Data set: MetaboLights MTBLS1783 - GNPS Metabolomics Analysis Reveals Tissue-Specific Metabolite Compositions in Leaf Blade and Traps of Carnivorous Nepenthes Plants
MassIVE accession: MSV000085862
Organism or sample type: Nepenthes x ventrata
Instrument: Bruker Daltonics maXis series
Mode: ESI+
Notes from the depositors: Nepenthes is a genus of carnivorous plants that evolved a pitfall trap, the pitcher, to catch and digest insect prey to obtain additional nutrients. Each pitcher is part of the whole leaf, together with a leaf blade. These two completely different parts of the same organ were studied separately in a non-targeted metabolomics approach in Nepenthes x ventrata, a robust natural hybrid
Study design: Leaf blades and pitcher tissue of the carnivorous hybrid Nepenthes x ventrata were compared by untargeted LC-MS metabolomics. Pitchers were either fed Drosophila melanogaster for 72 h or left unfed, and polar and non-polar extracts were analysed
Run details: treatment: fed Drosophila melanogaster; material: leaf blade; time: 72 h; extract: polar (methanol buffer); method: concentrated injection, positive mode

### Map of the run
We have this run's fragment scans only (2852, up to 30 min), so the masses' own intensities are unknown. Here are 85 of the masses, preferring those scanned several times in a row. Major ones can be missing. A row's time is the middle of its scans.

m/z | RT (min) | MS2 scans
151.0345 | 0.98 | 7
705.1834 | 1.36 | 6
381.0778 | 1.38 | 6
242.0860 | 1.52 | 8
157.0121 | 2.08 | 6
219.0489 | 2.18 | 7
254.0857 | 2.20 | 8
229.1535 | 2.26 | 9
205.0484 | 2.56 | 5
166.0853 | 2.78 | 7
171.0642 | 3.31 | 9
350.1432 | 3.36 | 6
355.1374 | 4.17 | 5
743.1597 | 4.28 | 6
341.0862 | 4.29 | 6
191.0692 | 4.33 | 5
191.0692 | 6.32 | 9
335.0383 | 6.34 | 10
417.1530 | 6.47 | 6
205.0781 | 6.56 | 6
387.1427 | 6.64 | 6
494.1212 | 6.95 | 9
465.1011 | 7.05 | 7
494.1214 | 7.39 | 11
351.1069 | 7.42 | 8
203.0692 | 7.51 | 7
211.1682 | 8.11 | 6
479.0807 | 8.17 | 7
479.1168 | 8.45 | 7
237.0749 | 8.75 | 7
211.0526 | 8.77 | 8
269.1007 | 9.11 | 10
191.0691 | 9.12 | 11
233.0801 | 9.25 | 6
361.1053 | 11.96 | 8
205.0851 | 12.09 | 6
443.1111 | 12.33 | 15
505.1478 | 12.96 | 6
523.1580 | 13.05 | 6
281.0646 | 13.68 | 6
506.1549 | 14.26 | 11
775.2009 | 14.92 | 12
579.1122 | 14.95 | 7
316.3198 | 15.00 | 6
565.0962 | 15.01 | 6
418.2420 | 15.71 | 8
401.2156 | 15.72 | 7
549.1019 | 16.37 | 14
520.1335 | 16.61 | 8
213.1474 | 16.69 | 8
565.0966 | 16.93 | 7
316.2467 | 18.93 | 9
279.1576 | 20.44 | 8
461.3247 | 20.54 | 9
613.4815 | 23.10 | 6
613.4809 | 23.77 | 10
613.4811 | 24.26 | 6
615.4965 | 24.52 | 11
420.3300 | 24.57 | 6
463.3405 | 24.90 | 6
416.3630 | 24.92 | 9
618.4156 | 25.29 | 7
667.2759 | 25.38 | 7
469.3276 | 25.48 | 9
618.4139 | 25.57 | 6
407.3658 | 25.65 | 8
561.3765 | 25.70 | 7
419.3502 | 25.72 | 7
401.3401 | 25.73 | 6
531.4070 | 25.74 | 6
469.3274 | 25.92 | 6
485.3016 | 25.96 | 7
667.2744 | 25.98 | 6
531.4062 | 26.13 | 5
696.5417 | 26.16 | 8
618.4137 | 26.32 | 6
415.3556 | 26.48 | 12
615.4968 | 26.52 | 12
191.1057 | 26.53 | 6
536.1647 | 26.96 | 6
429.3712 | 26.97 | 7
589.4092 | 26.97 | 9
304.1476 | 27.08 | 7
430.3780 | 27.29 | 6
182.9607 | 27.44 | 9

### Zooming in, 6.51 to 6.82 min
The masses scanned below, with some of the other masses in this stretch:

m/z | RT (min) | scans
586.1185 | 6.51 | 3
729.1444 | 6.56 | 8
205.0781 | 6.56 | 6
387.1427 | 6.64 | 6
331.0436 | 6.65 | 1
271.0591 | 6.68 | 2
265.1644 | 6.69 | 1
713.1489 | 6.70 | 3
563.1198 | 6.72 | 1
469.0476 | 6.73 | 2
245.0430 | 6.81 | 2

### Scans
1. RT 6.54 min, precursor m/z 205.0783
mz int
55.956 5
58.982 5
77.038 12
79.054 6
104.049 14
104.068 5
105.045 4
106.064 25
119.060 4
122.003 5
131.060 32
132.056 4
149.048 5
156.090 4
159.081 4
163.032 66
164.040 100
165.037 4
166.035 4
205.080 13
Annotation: C11H13N2S+; most likely C11H12N2S as [M+H]+. No structure assigned. Estimated probability 0.95.
Peak formulas, by exact mass: 205.080: precursor; 164.040: C8H8N2S+•; 163.032: C8H7N2S+ loss of C3H6; 131.060: C8H7N2+ loss of C3H6S; 119.060: C7H7N2+ loss of C4H6S; 106.064: C7H8N+ loss of C4H5NS; 104.049: C7H6N+ loss of C4H7NS; 79.054: C6H7+ loss of C5H6N2S; 77.038: C6H5+ loss of C5H8N2S
Candidates for C11H12N2S [M+H]+, with the chance of each: 6-methyl-2-prop-2-enylsulfanyl-1H-benzimidazole, C=CCSc1nc2ccc(C)cc2[nH]1 (38%); 4-methyl-2-prop-2-enylsulfanyl-1H-benzimidazole, C=CCSc1nc2c(C)cccc2[nH]1 (4%); other (58%)

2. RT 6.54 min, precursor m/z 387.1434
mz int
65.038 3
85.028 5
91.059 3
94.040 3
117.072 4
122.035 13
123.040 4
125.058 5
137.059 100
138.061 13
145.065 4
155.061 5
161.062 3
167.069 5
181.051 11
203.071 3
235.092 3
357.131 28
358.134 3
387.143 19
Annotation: Composition C21H23O7+; not identified further. This scan alone may not settle the call. Estimated probability 0.92.
Peak formulas, by exact mass: 387.143: precursor; 357.131: C20H21O6+ loss of CH2O; 145.065: C10H9O+; 137.059: C8H9O2+; 85.028: C4H5O2+

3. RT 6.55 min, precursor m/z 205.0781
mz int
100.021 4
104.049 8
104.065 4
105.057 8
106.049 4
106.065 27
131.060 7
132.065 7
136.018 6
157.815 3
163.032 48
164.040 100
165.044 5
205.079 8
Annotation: C11H13N2S+; most likely C11H12N2S as [M+H]+. No structure assigned. Estimated probability 0.97.
Peak formulas, by exact mass: 205.079: precursor; 164.040: C8H8N2S+•; 163.032: C8H7N2S+ loss of C3H6; 131.060: C8H7N2+ loss of C3H6S; 106.065: C7H8N+ loss of C4H5NS; 104.049: C7H6N+ loss of C4H7NS; 100.021: C4H6NS+ loss of C7H7N
Candidates for C11H12N2S [M+H]+, with the chance of each: 6-methyl-2-prop-2-enylsulfanyl-1H-benzimidazole, C=CCSc1nc2ccc(C)cc2[nH]1 (38%); 4-methyl-2-prop-2-enylsulfanyl-1H-benzimidazole, C=CCSc1nc2c(C)cccc2[nH]1 (4%); other (58%)

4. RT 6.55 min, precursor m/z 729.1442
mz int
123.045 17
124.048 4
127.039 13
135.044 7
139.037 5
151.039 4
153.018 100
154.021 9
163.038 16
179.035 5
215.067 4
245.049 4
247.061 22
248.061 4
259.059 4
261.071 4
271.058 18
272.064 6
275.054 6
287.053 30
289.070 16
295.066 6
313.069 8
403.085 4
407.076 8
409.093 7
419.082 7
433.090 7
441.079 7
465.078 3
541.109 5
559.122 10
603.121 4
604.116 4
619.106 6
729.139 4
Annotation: C37H29O16+; most likely C37H28O16 as [M+H]+. No structure assigned. Estimated probability 0.79.
Peak formulas, by exact mass: 729.139: precursor; 619.106: C31H23O14+ loss of C6H6O2; 559.122: C30H23O11+ loss of C7H6O5; 541.109: C30H21O10+ loss of C7H8O6; 441.079: C22H17O10+; 433.090: C24H17O8+; 409.093: C22H17O8+; 407.076: C22H15O8+; 313.069: C17H13O6+; 295.066: C10H15O10+; 289.070: C15H13O6+; 287.053: C15H11O6+; 275.054: C14H11O6+; 271.058: C15H11O5+; 259.059: C14H11O5+; 247.061: C13H11O5+; 245.049: C6H13O10+; 179.035: C9H7O4+; 163.038: C9H7O3+; 153.018: C7H5O4+; 151.039: C8H7O3+; 135.044: C8H7O2+; 127.039: C6H7O3+; 123.045: C7H7O2+

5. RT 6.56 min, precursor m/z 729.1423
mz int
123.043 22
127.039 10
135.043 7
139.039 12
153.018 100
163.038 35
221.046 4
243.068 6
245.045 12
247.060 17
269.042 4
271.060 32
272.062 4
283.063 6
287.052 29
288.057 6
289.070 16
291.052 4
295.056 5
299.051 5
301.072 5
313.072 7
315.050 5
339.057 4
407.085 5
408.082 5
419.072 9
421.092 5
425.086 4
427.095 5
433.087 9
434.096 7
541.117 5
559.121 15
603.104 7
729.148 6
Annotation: C37H29O16+; most likely C37H28O16 as [M+H]+. No structure assigned. Estimated probability 0.78.
Peak formulas, by exact mass: 729.148: precursor; 559.121: C30H23O11+ loss of C7H6O5; 427.095: C29H15O4+; 425.086: C22H17O9+; 421.092: C23H17O8+; 339.057: C11H15O12+; 315.050: C16H11O7+; 313.072: C17H13O6+; 301.072: C16H13O6+; 289.070: C15H13O6+; 271.060: C15H11O5+; 269.042: C15H9O5+; 247.060: C13H11O5+; 245.045: C13H9O5+; 163.038: C9H7O3+; 153.018: C7H5O4+; 139.039: C7H7O3+; 135.043: C8H7O2+; 127.039: C6H7O3+; 123.043: C7H7O2+

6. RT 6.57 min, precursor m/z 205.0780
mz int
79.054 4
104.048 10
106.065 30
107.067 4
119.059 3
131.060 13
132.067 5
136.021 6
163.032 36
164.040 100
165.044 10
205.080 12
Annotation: C11H13N2S+; most likely C11H12N2S as [M+H]+. No structure assigned. Estimated probability 0.98.
Peak formulas, by exact mass: 205.080: precursor; 164.040: C8H8N2S+•; 163.032: C8H7N2S+ loss of C3H6; 136.021: C7H6NS+ loss of C4H7N; 131.060: C8H7N2+ loss of C3H6S; 106.065: C7H8N+ loss of C4H5NS; 104.048: C7H6N+ loss of C4H7NS
Candidates for C11H12N2S [M+H]+, with the chance of each: 6-methyl-2-prop-2-enylsulfanyl-1H-benzimidazole, C=CCSc1nc2ccc(C)cc2[nH]1 (38%); 4-methyl-2-prop-2-enylsulfanyl-1H-benzimidazole, C=CCSc1nc2c(C)cccc2[nH]1 (4%); other (58%)

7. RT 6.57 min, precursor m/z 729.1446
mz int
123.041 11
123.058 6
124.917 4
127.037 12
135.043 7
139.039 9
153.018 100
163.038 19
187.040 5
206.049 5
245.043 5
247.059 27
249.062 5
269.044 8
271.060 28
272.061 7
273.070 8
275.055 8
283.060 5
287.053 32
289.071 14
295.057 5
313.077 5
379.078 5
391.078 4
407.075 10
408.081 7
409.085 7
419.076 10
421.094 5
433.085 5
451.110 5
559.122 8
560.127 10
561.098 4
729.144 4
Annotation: C37H29O16+; most likely C37H28O16 as [M+H]+. No structure assigned. Estimated probability 0.78.
Peak formulas, by exact mass: 729.144: precursor; 559.122: C30H23O11+ loss of C7H6O5; 419.076: C23H15O8+; 407.075: C22H15O8+; 391.078: C22H15O7+; 289.071: C15H13O6+; 287.053: C15H11O6+; 283.060: C16H11O5+; 275.055: C14H11O6+; 271.060: C15H11O5+; 269.044: C15H9O5+; 247.059: C13H11O5+; 245.043: C13H9O5+; 153.018: C7H5O4+; 139.039: C7H7O3+; 135.043: C8H7O2+

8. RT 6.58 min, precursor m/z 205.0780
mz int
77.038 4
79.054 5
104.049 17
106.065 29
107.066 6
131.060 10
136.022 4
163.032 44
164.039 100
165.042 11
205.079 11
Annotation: C11H13N2S+; most likely C11H12N2S as [M+H]+. No structure assigned. Estimated probability 0.97.
Peak formulas, by exact mass: 205.079: precursor; 164.039: C8H8N2S+•; 163.032: C8H7N2S+ loss of C3H6; 136.022: C7H6NS+ loss of C4H7N; 131.060: C8H7N2+ loss of C3H6S; 106.065: C7H8N+ loss of C4H5NS; 104.049: C7H6N+ loss of C4H7NS; 79.054: C6H7+ loss of C5H6N2S; 77.038: C6H5+ loss of C5H8N2S
Candidates for C11H12N2S [M+H]+, with the chance of each: 6-methyl-2-prop-2-enylsulfanyl-1H-benzimidazole, C=CCSc1nc2ccc(C)cc2[nH]1 (38%); 4-methyl-2-prop-2-enylsulfanyl-1H-benzimidazole, C=CCSc1nc2c(C)cccc2[nH]1 (4%); other (58%)

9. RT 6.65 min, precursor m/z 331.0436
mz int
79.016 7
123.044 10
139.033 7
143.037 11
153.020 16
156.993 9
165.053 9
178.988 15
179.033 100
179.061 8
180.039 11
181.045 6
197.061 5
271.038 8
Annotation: Ion formula probably C16H11O8+. This scan alone may not settle the call. Estimated probability 0.72.
Peak formulas, by exact mass: 179.033: C9H7O4+ loss of C7H4O4

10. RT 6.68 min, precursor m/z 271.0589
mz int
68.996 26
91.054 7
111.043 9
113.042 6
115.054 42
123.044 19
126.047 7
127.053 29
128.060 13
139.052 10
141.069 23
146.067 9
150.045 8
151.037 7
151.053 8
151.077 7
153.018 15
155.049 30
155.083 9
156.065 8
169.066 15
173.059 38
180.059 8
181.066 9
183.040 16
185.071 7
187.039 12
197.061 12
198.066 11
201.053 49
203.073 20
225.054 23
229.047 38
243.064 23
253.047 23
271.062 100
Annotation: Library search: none. No formula scored well. Losses from the precursor: CO to 243.064, CH2O2 to 225.054. Fragments with one fitting formula: 141.069 C11H9+, 115.054 C9H7+, 91.054 C7H7+.

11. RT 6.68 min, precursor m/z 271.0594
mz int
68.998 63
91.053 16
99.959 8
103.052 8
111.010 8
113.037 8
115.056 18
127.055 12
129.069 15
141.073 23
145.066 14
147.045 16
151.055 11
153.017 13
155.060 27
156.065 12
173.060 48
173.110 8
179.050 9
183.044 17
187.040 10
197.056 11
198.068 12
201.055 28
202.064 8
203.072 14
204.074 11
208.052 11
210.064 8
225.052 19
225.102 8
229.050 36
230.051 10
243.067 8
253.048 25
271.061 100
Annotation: Composition C15H11O5+; not identified further.

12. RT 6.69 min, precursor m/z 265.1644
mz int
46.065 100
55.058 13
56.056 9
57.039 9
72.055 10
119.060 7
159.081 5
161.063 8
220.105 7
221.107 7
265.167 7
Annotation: Likely 3,3'-(4-Methylbenzene-1,3-diyl)bis(1,1-dimethylurea), Cc1ccc(NC(=O)N(C)C)cc1NC(=O)N(C)C (C13H20N4O2, [M+H]+). Estimated probability 0.85.
Peak formulas, by exact mass: 265.167: precursor; 119.060: C7H7N2+ loss of C6H14N2O2; 46.065: C2H8N+
Candidates for C13H20N4O2 [M+H]+, with the chance of each: 3,3'-(4-Methylbenzene-1,3-diyl)bis(1,1-dimethylurea), Cc1ccc(NC(=O)N(C)C)cc1NC(=O)N(C)C (85%); other (15%)

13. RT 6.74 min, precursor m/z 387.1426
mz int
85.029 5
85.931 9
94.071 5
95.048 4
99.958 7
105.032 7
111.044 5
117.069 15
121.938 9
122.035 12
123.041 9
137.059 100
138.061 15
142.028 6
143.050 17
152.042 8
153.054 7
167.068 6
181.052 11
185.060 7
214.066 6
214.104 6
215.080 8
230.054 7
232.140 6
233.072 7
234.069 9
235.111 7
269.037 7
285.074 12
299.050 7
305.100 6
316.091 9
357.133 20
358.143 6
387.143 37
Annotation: C21H23O7+; most likely C21H22O7 as [M+H]+. No structure assigned. Estimated probability 0.82.
Peak formulas, by exact mass: 387.143: precursor; 357.133: C20H21O6+ loss of CH2O; 305.100: C16H17O6+ loss of C5H6O; 285.074: C16H13O5+ loss of C5H10O2; 235.111: C17H15O+ loss of C4H8O6; 185.060: C12H9O2+; 153.054: C8H9O3+; 143.050: C10H7O+; 137.059: C8H9O2+; 111.044: C6H7O2+; 95.048: C6H7O+; 85.029: C4H5O2+

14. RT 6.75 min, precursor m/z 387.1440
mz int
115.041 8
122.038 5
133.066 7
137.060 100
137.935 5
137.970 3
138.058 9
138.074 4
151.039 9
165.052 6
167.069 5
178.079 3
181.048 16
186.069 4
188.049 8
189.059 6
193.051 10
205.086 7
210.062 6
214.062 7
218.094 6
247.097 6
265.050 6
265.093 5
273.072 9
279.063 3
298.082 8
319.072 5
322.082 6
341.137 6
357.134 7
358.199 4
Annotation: C21H23O7+; most likely C21H22O7 as [M+H]+. No structure assigned. This scan alone may not settle the call. Estimated probability 0.76.
Peak formulas, by exact mass: 357.134: C20H21O6+ loss of CH2O; 341.137: C20H21O5+ loss of CH2O2; 247.097: C14H15O4+ loss of C7H8O3; 205.086: C12H13O3+ loss of C9H10O4; 181.048: C9H9O4+; 167.069: C9H11O3+; 151.039: C8H7O3+; 137.060: C8H9O2+

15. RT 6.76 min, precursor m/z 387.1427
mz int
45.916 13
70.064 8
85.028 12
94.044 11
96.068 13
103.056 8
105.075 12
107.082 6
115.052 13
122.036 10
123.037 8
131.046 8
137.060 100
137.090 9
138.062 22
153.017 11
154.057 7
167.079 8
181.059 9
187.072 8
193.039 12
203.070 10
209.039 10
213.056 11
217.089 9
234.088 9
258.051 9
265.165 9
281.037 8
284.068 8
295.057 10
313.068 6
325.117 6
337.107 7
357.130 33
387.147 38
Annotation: Composition C21H23O7+; not identified further. This scan alone may not settle the call.

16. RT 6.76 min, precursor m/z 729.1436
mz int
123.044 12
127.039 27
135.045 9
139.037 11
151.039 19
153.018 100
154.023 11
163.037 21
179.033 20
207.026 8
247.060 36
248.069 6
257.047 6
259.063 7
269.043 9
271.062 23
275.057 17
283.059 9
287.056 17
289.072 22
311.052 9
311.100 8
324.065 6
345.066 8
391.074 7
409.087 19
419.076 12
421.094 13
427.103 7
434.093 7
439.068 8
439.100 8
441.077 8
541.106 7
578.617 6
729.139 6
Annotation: C37H29O16+; most likely C37H28O16 as [M+H]+. No structure assigned. Estimated probability 0.76.
Peak formulas, by exact mass: 729.139: precursor; 439.100: C23H19O9+; 439.068: C22H15O10+; 427.103: C22H19O9+; 419.076: C23H15O8+; 289.072: C15H13O6+; 287.056: C15H11O6+; 283.059: C16H11O5+; 269.043: C15H9O5+; 247.060: C13H11O5+; 179.033: C9H7O4+; 153.018: C7H5O4+; 151.039: C8H7O3+; 135.045: C8H7O2+; 127.039: C6H7O3+; 123.044: C7H7O2+

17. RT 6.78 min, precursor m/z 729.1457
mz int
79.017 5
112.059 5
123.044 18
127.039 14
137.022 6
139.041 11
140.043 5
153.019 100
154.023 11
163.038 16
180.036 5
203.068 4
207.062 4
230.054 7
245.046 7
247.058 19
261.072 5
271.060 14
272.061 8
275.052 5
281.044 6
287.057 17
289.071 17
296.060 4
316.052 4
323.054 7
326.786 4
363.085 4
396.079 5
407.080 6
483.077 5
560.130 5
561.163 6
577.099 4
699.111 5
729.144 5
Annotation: C37H29O16+; most likely C37H28O16 as [M+H]+. No structure assigned. Estimated probability 0.75.
Peak formulas, by exact mass: 729.144: precursor; 577.099: C29H21O13+ loss of C8H8O3; 483.077: C20H19O14+; 363.085: C21H15O6+; 323.054: C18H11O6+; 289.071: C15H13O6+; 281.044: C16H9O5+; 271.060: C15H11O5+; 163.038: C9H7O3+; 153.019: C7H5O4+; 137.022: C7H5O3+; 127.039: C6H7O3+; 123.044: C7H7O2+; 79.017: C5H3O+

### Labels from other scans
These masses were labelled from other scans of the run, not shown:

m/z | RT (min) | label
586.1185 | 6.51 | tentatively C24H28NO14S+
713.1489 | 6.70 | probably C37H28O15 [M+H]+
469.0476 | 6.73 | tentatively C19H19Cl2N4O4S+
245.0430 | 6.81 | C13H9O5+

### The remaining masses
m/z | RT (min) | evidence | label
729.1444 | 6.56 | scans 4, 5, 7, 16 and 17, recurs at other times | probably C37H28O16 [M+H]+ (perhaps background, or a peak's tail)
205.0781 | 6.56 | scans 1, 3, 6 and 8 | probably C11H12N2S [M+H]+
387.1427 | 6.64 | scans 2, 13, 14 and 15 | probably C21H22O7 [M+H]+
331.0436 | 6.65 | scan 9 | tentatively C16H11O8+
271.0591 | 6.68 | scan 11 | probably C15H11O5+
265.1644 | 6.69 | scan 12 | likely 3,3'-(4-Methylbenzene-1,3-diyl)bis(1,1-dimethylurea), C13H20N4O2 [M+H]+
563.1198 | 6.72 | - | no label